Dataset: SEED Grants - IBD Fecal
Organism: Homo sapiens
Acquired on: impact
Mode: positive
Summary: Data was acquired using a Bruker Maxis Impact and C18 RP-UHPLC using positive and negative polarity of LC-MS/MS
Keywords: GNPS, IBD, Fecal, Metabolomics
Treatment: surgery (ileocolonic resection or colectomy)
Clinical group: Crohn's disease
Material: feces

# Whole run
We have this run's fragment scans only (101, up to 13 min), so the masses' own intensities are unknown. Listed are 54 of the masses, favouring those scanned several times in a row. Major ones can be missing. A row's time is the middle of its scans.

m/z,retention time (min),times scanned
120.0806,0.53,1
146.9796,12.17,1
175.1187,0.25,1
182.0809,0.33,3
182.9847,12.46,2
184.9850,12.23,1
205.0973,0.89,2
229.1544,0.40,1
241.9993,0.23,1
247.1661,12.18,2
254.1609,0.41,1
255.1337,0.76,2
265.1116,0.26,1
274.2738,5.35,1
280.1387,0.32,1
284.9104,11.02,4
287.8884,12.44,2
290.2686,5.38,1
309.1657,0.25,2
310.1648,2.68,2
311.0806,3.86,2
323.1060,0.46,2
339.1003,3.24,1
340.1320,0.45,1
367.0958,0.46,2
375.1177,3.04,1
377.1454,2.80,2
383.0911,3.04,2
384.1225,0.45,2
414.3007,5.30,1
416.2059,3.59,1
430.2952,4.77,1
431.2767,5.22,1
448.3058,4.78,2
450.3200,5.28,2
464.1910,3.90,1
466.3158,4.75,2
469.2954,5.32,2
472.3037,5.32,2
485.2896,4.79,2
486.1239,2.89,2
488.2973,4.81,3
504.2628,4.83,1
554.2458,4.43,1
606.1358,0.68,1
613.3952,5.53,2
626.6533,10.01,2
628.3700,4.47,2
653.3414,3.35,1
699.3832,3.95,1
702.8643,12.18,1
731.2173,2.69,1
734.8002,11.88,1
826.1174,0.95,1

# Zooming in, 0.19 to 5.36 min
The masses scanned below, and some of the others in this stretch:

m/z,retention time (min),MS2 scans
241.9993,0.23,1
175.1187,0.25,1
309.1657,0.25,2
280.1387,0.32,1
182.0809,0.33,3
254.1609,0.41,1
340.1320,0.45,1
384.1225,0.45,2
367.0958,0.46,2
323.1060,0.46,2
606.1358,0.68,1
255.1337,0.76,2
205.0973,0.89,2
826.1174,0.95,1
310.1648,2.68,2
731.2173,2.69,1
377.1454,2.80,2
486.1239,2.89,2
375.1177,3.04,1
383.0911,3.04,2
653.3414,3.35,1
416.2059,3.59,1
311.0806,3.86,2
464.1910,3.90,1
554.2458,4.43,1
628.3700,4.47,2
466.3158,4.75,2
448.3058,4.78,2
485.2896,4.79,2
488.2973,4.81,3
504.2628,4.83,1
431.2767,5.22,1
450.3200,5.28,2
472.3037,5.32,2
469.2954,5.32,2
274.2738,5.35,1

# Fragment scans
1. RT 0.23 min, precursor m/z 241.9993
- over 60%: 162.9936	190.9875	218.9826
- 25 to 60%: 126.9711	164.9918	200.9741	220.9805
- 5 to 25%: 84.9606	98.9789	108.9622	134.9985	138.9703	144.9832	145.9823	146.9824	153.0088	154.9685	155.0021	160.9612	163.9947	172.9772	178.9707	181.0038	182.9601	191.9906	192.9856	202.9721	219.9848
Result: Reads as inorganic or metal-containing ion.

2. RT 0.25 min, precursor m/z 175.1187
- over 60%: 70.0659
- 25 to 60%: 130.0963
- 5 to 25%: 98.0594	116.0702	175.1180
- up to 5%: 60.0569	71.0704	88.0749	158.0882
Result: [M+H]+ of C6H14N4O2, probably Arginine, NC(N)=NCCCC(N)C(=O)O. Likely class: Carboxylic acids and derivatives.
Possible structures for C6H14N4O2 [M+H]+ (probability): 0.85 Arginine, NC(N)=NCCCC(N)C(=O)O | 0.15 not listed
Peaks: 70.0659: C4H8N+ (loss of C2H7N3O2) | 88.0749: C4H10NO+ (loss of C2H5N3O) | 98.0594: C5H8NO+ (loss of CH7N3O) | 116.0702: C5H10NO2+ (piece *CCCC(N)C(=O)O) | 130.0963: C5H12N3O+ (loss of CH3NO) | 175.1180: precursor

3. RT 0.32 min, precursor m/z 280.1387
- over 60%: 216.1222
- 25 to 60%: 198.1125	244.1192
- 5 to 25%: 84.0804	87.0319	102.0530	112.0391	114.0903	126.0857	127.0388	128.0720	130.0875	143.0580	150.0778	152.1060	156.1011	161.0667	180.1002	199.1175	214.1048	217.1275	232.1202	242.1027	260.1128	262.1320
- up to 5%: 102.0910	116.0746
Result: Composition C11H22NO7+; not identified further. This scan alone may not settle the call.

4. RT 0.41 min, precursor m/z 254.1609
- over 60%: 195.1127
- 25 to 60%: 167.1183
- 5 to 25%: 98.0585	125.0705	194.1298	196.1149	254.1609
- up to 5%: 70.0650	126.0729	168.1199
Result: Tentatively Verpacamide A, NC(N)=NCCCC1NC(=O)C2CCCN2C1=O or a related isomer (C11H19N5O2, [M+H]+). Likely class: Carboxylic acids and derivatives.
Peaks: 125.0705: C6H9N2O+ (loss of C5H11N3O) | 167.1183: C9H15N2O+ (loss of C2H5N3O) | 195.1127: C10H15N2O2+ (loss of CH5N3) | 254.1609: precursor

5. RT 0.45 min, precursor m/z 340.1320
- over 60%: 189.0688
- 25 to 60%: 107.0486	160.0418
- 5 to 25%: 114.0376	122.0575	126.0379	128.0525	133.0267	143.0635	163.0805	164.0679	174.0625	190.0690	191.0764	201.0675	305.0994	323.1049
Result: Tentatively CC1(C)SC(CNC(=O)C(N)c2ccc(O)cc2)NC1C(=O)O (C15H21N3O4S, [M+H]+).
Possible structures for C15H21N3O4S [M+H]+ (probability): 0.62 CC1(C)SC(CNC(=O)C(N)c2ccc(O)cc2)NC1C(=O)O | 0.38 not listed
Peaks: 107.0486: C7H7O+ | 114.0376: C5H8NS+ | 128.0525: C6H10NS+ | 143.0635: C6H11N2S+ (loss of C9H11NO4) | 160.0418: C6H10NO2S+ (loss of C9H12N2O2) | 189.0688: C7H13N2O2S+ (loss of C8H9NO2) | 190.0690: C11H12NS+ (loss of C4H10N2O4) | 323.1049: C15H19N2O4S+ (loss of NH3)

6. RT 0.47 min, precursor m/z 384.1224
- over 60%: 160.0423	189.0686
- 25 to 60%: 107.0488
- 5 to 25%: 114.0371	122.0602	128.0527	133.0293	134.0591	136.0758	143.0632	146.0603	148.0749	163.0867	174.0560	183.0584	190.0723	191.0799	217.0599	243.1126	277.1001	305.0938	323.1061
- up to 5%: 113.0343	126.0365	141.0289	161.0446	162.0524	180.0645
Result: Tentatively amoxicilloic acid, CC1(C)SC(C(NC(=O)C(N)c2ccc(O)cc2)C(=O)O)NC1C(=O)O or a related isomer (C16H21N3O6S, [M+H]+).
Peaks: 107.0488: C7H7O+ | 113.0343: C4H5N2O2+ | 114.0371: C5H8NS+ | 122.0602: C7H8NO+ | 126.0365: C6H8NS+ | 128.0527: C6H10NS+ | 134.0591: C8H8NO+ | 136.0758: C8H10NO+ | 141.0289: C5H5N2O3+ | 143.0632: C6H11N2S+ | 146.0603: C9H8NO+ | 148.0749: C9H10NO+ | 160.0423: C6H10NO2S+ | 163.0867: C9H11N2O+ | 180.0645: C9H10NO3+ | 183.0584: C8H11N2OS+ | 217.0599: C11H9N2O3+ (loss of C5H13NO3S) | 243.1126: C14H15N2O2+ (loss of C2H7NO4S) | 277.1001: C14H17N2O2S+ (loss of C2H5NO4) | 305.0938: C15H17N2O3S+ (loss of CH5NO3) | 323.1061: C15H19N2O4S+ (loss of CH3NO2)

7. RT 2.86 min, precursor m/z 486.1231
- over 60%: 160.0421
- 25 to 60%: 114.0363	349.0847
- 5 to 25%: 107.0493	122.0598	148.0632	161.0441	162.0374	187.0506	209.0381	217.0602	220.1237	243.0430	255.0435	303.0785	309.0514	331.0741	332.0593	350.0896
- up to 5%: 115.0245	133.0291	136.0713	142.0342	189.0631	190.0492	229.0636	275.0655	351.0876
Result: Low-mass fragments fit 122.0598 C7H8NO+, 107.0493 C7H7O+.

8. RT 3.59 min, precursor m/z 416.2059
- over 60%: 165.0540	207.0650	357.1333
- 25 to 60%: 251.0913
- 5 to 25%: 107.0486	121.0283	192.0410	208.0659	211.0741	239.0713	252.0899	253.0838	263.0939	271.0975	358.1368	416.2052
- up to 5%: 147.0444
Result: Tentative composition C23H30NO6+.
Peaks: 107.0486: C7H7O+ | 121.0283: C7H5O2+ | 147.0444: C9H7O2+ | 165.0540: C9H9O3+ | 207.0650: C11H11O4+ | 211.0741: C14H11O2+ | 251.0913: C13H15O5+ (loss of C10H15NO) | 357.1333: C20H21O6+ (loss of C3H9N) | 416.2052: precursor

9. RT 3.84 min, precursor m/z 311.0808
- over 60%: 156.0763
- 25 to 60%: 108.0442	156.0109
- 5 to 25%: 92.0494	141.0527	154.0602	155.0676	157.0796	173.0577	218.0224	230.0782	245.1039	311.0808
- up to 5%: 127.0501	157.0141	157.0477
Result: [M+H]+ of C12H14N4O4S, probably Sulfadimethoxine, COc1cc(NS(=O)(=O)c2ccc(N)cc2)nc(OC)n1.
Possible structures for C12H14N4O4S [M+H]+ (probability): 0.79 Sulfadimethoxine, COc1cc(NS(=O)(=O)c2ccc(N)cc2)nc(OC)n1 | 0.09 sulphamoprine, COc1cc(OC)nc(NS(=O)(=O)c2ccc(N)cc2)n1 | 0.05 Sulfadoxine, COc1ncnc(NS(=O)(=O)c2ccc(N)cc2)c1OC | 0.07 not listed
Peaks: 92.0494: C6H6N+ (piece *c1ccc(N)cc1) | 108.0442: C6H6NO+ | 154.0602: C6H8N3O2+ (piece *Nc1cc(OC)nc(OC)n1) | 156.0109: C6H6NO2S+ (piece *S(=O)(=O)c1ccc(N)cc1) | 156.0763: C6H10N3O2+ (piece *Nc1cc(OC)nc(OC)n1) | 218.0224: C6H8N3O4S+ (piece *S(=O)(=O)Nc1cc(OC)nc(OC)n1) | 311.0808: precursor

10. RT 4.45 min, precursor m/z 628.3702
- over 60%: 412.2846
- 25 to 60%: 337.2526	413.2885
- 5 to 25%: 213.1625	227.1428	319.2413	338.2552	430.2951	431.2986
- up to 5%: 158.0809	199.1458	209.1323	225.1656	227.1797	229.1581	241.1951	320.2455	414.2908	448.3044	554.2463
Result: Likely formula C32H53NO11 ([M+H]+, ion C32H54NO11+).

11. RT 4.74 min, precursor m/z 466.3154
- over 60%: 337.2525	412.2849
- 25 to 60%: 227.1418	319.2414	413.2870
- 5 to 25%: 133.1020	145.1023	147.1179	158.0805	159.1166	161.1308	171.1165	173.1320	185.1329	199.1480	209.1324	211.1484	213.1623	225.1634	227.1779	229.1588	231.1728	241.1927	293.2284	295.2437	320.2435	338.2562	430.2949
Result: [M+H]+ of C26H43NO6, probably glycocholic acid, CC(CCC(=O)NCC(=O)O)C1CCC2C3C(O)CC4CC(O)CCC4(C)C3CC(O)C12C.
Possible structures for C26H43NO6 [M+H]+ (probability): 0.88 glycocholic acid, CC(CCC(=O)NCC(=O)O)C1CCC2C3C(O)CC4CC(O)CCC4(C)C3CC(O)C12C | 0.12 not listed
Peaks: 158.0805: C7H12NO3+ (piece *C(C)CCC(=O)NCC(=O)O) | 159.1166: C12H15+ | 171.1165: C13H15+ | 173.1320: C13H17+ | 185.1329: C14H17+ | 199.1480: C15H19+ | 209.1324: C16H17+ | 211.1484: C16H19+ | 213.1623: C16H21+ | 225.1634: C17H21+ | 227.1418: C16H19O+ | 227.1779: C17H23+ | 229.1588: C16H21O+ | 319.2414: C24H31+ | 337.2525: C24H33O+ | 412.2849: C26H38NO3+ (loss of 3 H2O) | 430.2949: C26H40NO4+ (loss of 2 H2O)

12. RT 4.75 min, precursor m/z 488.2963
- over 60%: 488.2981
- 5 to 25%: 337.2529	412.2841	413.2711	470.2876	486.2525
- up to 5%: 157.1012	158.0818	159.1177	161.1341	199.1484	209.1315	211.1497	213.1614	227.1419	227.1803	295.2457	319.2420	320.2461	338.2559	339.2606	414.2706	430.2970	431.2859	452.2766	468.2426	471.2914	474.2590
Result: Elutes with scan 11, and together they fit one molecule, C26H43NO6, as [M+H]+ there and [M+Na]+ here. Tentatively glycocholic acid, CC(CCC(=O)NCC(=O)O)C1CCC2C3C(O)CC4CC(O)CCC4(C)C3CC(O)C12C (C26H43NO6, [M+Na]+).
Possible structures for C26H43NO6 [M+Na]+ (probability): 0.62 glycocholic acid, CC(CCC(=O)NCC(=O)O)C1CCC2C3C(O)CC4CC(O)CCC4(C)C3CC(O)C12C | 0.04 CC(CCC(=O)NCC(=O)O)C1CCC2C3(O)CCC4CC(O)CCC4(C)C3CC(O)C12C | 0.34 not listed
Peaks: 157.1012: C12H13+ | 158.0818: C7H12NO3+ | 199.1484: C15H19+ | 209.1315: C16H17+ | 227.1419: C16H19O+ | 319.2420: C24H31+ | 337.2529: C24H33O+ | 412.2841: C26H38NO3+ | 470.2876: C26H41NNaO5+ (loss of H2O) | 488.2981: precursor

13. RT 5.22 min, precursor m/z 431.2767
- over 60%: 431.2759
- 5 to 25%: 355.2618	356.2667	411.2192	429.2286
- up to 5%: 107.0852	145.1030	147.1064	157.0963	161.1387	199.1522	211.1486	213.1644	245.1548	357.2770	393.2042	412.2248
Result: [M+Na]+ of C24H40O5: cholic acid, CC(CCC(=O)O)C1CCC2C3C(O)CC4CC(O)CCC4(C)C3CC(O)C12C, or an isomer much like it.

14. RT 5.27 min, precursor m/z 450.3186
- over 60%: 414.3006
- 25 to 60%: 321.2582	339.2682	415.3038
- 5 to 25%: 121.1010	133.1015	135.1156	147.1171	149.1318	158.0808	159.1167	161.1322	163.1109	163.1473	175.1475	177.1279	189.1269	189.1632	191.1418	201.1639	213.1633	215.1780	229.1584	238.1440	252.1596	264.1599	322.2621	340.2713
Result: [M+H]+ of C26H43NO5: Glycoursodeoxycholic acid, CC(CCC(=O)NCC(=O)O)C1CCC2C3C(O)CC4CC(O)CCC4(C)C3CCC12C, or an isomer much like it.
Peaks: 121.1010: C9H13+ | 133.1015: C10H13+ | 135.1156: C10H15+ | 147.1171: C11H15+ | 149.1318: C11H17+ | 158.0808: C7H12NO3+ | 159.1167: C12H15+ | 161.1322: C12H17+ | 163.1109: C11H15O+ | 163.1473: C12H19+ | 175.1475: C13H19+ | 177.1279: C12H17O+ | 189.1269: C13H17O+ | 189.1632: C14H21+ | 191.1418: C13H19O+ | 201.1639: C15H21+ | 213.1633: C16H21+ | 215.1780: C16H23+ | 229.1584: C16H21O+ | 238.1440: C13H20NO3+ | 252.1596: C14H22NO3+ (loss of C12H22O2) | 321.2582: C24H33+ | 339.2682: C24H35O+ | 414.3006: C26H40NO3+ (loss of 2 H2O)

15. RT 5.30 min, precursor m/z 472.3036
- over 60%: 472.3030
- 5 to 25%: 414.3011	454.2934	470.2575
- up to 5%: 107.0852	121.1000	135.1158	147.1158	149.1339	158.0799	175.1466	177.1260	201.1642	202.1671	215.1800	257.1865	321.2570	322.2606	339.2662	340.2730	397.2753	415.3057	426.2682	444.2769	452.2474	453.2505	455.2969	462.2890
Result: Comes out with scan 14, and together they fit one molecule, C26H43NO5, as [M+H]+ there and [M+Na]+ here. The ion is then C26H43NNaO5+.

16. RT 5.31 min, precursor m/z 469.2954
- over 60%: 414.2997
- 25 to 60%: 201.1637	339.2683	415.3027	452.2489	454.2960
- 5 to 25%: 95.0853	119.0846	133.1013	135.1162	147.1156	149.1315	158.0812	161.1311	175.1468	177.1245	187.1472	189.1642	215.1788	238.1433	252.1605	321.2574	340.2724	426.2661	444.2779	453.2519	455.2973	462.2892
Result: Tentative composition C29H41O5+. This scan alone may not settle the call. Much of the strong signal is not assigned to this ion.

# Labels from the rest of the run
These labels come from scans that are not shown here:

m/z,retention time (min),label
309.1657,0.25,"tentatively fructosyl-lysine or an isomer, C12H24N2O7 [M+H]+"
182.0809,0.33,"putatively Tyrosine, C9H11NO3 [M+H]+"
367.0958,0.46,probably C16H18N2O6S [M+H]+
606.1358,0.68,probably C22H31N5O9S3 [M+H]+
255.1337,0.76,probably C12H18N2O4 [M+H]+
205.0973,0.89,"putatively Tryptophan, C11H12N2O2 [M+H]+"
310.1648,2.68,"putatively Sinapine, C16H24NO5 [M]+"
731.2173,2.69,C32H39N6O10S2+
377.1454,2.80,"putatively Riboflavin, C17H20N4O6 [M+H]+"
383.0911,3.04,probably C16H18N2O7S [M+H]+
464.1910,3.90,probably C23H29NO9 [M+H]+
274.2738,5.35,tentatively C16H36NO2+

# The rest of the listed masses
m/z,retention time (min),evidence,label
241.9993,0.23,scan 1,probably an inorganic or metal-containing ion
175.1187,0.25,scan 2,"likely Arginine, C6H14N4O2 [M+H]+"
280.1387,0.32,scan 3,probably C11H22NO7+
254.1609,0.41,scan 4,"tentatively Verpacamide A or an isomer, C11H19N5O2 [M+H]+"
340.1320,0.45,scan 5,"tentatively CC1(C)SC(CNC(=O)C(N)c2ccc(O)cc2)NC1C(=O)O, C15H21N3O4S [M+H]+"
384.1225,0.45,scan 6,"tentatively amoxicilloic acid or an isomer, C16H21N3O6S [M+H]+"
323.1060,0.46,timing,probably [M+H-NH3]+ of the molecule that gives 340.1320 (tentatively CC1(C)SC(CNC(=O)C(N)c2ccc(O)cc2)NC1C(=O)O)
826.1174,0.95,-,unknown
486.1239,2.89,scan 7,unknown
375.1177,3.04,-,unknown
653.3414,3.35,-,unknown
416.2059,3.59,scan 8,tentatively C23H30NO6+
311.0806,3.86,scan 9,"likely Sulfadimethoxine, C12H14N4O4S [M+H]+, often an added standard"
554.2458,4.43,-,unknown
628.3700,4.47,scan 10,probably C32H53NO11 [M+H]+
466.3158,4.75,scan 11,"likely glycocholic acid, C26H43NO6 [M+H]+"
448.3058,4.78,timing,probably [M+H-H2O]+ of the molecule that gives 466.3158 (likely glycocholic acid)
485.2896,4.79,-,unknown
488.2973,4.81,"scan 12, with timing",probably [M+Na]+ of the molecule that gives 466.3158 (likely glycocholic acid)
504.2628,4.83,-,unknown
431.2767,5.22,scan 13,"likely cholic acid or an isomer, C24H40O5 [M+Na]+"
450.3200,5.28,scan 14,"Glycoursodeoxycholic acid or an isomer, C26H43NO5 [M+H]+"
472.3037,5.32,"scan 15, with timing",probably [M+Na]+ of the molecule that gives 450.3200 (Glycoursodeoxycholic acid or an isomer)
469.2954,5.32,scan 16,tentatively C29H41O5+ (the spectrum may be mixed)

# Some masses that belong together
- At 0.45 min, 2 masses probably come from one molecule, tentatively CC1(C)SC(CNC(=O)C(N)c2ccc(O)cc2)NC1C(=O)O (C15H21N3O4S): 340.1320 [M+H]+ and 323.1060 [M+H-NH3]+.
- At 4.75 min, 3 masses probably come from one molecule, likely glycocholic acid (C26H43NO6): 466.3158 [M+H]+, 488.2973 [M+Na]+ and 448.3058 [M+H-H2O]+.
- At 5.28 min, 2 masses probably come from one molecule, Glycoursodeoxycholic acid or an isomer (C26H43NO5): 450.3200 [M+H]+ and 472.3037 [M+Na]+.